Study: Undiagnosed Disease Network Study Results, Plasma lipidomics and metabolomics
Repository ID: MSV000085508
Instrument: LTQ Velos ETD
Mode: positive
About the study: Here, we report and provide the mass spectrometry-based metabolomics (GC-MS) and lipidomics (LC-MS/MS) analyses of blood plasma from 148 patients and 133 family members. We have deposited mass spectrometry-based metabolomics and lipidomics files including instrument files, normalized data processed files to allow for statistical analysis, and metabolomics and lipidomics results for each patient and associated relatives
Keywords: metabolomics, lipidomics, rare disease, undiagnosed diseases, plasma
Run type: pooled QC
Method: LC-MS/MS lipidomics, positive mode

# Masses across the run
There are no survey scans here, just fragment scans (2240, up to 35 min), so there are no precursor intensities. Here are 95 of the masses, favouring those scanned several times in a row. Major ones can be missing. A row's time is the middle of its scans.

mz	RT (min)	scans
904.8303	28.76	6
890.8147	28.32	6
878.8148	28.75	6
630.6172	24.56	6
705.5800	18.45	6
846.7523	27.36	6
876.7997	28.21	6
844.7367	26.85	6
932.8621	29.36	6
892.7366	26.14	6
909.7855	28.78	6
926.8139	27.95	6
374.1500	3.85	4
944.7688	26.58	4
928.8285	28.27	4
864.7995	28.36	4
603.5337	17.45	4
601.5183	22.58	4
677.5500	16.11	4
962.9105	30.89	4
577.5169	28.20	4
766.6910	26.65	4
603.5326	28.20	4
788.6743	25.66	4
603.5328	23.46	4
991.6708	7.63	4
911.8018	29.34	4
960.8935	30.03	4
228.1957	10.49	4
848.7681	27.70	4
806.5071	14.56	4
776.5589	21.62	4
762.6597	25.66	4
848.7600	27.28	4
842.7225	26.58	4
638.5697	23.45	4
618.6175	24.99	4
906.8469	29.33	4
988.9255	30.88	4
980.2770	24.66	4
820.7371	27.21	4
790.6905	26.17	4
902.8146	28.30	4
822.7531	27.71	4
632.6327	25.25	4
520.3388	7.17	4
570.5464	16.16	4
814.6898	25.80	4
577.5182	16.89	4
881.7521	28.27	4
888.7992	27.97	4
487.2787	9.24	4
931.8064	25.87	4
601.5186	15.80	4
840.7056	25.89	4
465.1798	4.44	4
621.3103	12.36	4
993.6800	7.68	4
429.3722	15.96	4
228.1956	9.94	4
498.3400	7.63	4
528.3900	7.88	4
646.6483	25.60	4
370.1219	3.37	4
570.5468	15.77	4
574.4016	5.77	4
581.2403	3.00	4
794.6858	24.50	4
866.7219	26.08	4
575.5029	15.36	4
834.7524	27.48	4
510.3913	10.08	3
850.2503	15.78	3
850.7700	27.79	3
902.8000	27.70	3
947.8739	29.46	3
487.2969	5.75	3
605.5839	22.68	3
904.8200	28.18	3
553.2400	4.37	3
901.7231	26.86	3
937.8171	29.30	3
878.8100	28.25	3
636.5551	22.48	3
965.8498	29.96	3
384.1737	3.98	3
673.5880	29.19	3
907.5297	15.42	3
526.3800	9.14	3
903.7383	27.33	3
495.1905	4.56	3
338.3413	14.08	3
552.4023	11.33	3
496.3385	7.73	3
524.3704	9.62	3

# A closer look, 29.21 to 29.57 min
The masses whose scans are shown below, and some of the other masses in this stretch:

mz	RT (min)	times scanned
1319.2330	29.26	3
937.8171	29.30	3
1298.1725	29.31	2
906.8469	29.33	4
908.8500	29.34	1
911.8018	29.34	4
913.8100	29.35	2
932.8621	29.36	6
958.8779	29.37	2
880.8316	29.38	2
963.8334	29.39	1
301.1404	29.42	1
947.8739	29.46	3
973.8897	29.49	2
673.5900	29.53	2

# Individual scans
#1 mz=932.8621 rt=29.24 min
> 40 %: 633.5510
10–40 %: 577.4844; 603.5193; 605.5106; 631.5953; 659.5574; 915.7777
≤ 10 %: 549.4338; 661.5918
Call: Composition C59H114NO6+; not identified further.

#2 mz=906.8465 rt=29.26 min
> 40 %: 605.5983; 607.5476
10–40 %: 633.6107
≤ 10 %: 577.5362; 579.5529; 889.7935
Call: Best ion formula, uncertain: C57H112NO6+.

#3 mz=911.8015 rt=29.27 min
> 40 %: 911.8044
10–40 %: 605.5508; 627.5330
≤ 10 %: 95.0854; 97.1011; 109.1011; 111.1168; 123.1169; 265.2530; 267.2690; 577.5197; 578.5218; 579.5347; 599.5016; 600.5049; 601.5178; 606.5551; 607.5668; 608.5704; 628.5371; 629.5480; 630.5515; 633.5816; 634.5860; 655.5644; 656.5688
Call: Likely formula C57H108O6 ([M+Na]+, ion C57H108NaO6+). Class: Glycerolipids.
Fragment ions:
- 95.0854: C7H11+
- 97.1011: C7H13+
- 109.1011: C8H13+
- 265.2530: C18H33O+
- 267.2690: C18H35O+
- 577.5197: C37H69O4+
- 599.5016: C37H68NaO4+
- 605.5508: C39H73O4+
- 607.5668: C39H75O4+
- 627.5330: C39H72NaO4+
- 633.5816: C41H77O4+
- 655.5644: C41H76NaO4+
- 911.8044: precursor

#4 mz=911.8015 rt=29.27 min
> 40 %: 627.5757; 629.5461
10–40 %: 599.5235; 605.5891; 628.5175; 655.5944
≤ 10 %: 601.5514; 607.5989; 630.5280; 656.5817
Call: Composition C57H108NaO6+; not identified further. This scan alone may not settle the call.

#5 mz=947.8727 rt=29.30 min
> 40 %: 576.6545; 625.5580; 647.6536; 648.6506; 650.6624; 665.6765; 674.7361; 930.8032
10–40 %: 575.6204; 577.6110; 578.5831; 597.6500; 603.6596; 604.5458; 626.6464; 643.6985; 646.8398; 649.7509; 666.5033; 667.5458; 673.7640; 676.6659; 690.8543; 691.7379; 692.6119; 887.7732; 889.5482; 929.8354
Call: Composition C59H115N2O6+; not identified further. This ion alone may not settle the call.

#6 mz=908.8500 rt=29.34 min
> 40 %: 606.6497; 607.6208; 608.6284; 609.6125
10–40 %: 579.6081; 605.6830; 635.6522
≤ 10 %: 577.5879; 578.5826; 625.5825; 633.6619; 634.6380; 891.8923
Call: Best ion formula, uncertain: C57H112NO6+. What was isolated is the M+2 isotope of that ion.

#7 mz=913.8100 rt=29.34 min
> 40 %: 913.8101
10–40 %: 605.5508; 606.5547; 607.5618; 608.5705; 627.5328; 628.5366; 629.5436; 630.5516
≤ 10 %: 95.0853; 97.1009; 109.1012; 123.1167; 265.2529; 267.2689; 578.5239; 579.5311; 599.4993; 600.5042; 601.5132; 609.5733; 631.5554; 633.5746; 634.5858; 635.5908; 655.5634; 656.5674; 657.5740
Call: By mass alone: 109.1012 C8H13+, 97.1009 C7H13+, 95.0853 C7H11+. No confident formula. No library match.

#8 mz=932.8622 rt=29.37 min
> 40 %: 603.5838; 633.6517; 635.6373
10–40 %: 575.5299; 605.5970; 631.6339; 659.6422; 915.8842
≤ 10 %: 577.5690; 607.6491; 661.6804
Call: Best ion formula, uncertain: C59H114NO6+. This scan alone may not settle the call.

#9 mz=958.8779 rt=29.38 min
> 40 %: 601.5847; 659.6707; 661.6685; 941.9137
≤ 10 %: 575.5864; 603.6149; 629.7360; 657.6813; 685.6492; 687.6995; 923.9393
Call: Best ion formula, uncertain: C61H116NO6+.

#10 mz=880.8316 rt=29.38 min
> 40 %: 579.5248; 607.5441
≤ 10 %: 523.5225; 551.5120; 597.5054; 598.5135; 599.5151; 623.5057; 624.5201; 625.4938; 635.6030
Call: Composition C55H110NO6+; not identified further.

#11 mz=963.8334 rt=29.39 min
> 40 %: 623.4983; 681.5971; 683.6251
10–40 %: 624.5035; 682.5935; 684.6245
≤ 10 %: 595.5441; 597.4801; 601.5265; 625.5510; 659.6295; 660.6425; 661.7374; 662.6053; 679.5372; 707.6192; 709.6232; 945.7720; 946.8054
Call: Best ion formula, uncertain: C61H112NaO6+.
Fragment ions:
- 623.4983: C39H68NaO4+
- 625.5510: C40H74NaO3+
- 659.6295: C42H84NaO3+
- 681.5971: C40H82NaO6+
- 707.6192: C44H83O6+

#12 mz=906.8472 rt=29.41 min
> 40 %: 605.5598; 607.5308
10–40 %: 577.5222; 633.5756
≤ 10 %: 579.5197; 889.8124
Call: Elutes with scan 3, and the two masses fit one molecule, C57H108O6, as [M+Na]+ there and [M+NH4]+ here. So this ion is probably C57H112NO6+.

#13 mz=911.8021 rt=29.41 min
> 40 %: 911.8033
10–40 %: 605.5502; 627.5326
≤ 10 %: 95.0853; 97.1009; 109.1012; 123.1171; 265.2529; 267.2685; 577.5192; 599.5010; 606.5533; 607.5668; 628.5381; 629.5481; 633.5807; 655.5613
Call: Likely formula C57H108O6 ([M+Na]+, ion C57H108NaO6+).
Fragment ions:
- 95.0853: C7H11+
- 97.1009: C7H13+
- 109.1012: C8H13+
- 265.2529: C18H33O+
- 267.2685: C18H35O+
- 577.5192: C37H69O4+
- 599.5010: C37H68NaO4+
- 605.5502: C39H73O4+
- 607.5668: C39H75O4+
- 627.5326: C39H72NaO4+
- 655.5613: C41H76NaO4+
- 911.8033: precursor

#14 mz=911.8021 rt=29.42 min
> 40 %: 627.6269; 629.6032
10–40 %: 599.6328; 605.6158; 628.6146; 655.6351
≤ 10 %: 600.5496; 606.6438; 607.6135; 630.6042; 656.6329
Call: Likely formula C57H108O6 ([M+Na]+, ion C57H108NaO6+). Class: Glycerolipids. This scan alone may not settle the call.
Fragment ions:
- 627.6269: C40H83O4+
- 655.6351: C43H84NaO2+

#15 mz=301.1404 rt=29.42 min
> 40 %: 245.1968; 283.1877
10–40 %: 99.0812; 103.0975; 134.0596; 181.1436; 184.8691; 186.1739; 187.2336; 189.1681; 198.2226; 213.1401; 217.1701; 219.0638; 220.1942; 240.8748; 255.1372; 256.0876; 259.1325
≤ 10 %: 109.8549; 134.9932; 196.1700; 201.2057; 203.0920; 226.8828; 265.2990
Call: Best ion formula, uncertain: C16H22NaO4+. This scan alone may not settle the call.

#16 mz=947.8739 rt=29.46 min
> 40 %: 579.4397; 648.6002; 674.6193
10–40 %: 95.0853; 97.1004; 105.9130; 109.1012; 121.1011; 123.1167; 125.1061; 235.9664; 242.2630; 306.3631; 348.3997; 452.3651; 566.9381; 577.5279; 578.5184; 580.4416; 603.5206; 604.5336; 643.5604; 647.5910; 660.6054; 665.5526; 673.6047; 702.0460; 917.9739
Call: Best ion formula, uncertain: C59H115N2O6+. This scan alone may not settle the call.

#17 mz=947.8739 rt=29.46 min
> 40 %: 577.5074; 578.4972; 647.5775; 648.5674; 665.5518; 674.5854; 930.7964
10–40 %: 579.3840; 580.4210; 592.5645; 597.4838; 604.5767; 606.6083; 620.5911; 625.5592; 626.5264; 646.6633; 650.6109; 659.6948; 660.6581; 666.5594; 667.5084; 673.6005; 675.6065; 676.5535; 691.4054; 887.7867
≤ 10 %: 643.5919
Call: Best ion formula, uncertain: C59H115N2O6+. This scan alone may not settle the call.

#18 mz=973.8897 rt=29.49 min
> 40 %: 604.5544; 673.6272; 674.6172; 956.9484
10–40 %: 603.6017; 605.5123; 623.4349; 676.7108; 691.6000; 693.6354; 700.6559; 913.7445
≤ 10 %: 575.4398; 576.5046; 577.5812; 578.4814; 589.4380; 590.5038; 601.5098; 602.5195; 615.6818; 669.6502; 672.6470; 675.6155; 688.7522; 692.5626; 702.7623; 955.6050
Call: Best ion formula, uncertain: C61H117N2O6+. This ion alone may not settle the call.
Fragment ions:
- 604.5544: C38H72N2O3+•
- 605.5123: C38H69O5+
- 615.6818: C44H87+
- 669.6502: C41H85N2O4+
- 672.6470: C41H86NO5+
- 691.6000: C42H79N2O5+

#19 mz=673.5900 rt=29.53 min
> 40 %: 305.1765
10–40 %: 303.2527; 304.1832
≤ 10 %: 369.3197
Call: Composition C45H78NaO2+; not identified further. This scan alone may not settle the call. Much of the strong signal is not assigned to this ion.

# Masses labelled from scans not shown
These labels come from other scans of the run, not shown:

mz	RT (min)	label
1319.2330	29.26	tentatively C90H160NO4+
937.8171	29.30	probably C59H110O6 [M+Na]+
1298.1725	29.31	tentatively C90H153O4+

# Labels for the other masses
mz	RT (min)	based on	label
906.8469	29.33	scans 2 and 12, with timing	probably [M+NH4]+ of the molecule that gives 911.8018 (C57H108O6)
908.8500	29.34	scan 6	perhaps an isotope peak of C57H112NO6+
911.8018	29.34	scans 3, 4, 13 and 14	probably C57H108O6 [M+Na]+
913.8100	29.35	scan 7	no label
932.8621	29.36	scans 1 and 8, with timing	probably [M+NH4]+ of the molecule that gives 937.8171 (C59H110O6)
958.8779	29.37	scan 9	tentatively C61H116NO6+
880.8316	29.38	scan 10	probably C55H110NO6+
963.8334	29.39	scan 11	tentatively C61H112NaO6+
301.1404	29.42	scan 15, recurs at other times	tentatively C16H22NaO4+ (perhaps background, or a peak's tail)
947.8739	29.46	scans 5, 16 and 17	probably C59H115N2O6+
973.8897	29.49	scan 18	tentatively C61H117N2O6+
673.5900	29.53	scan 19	probably C45H78NaO2+ (the spectrum may be mixed)

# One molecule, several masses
- At 29.30 min, 2 masses probably come from one molecule, C59H110O6: 937.8171 [M+Na]+ and 932.8621 [M+NH4]+.
- At 29.34 min, 2 masses probably come from one molecule, C57H108O6: 911.8018 [M+Na]+ and 906.8469 [M+NH4]+.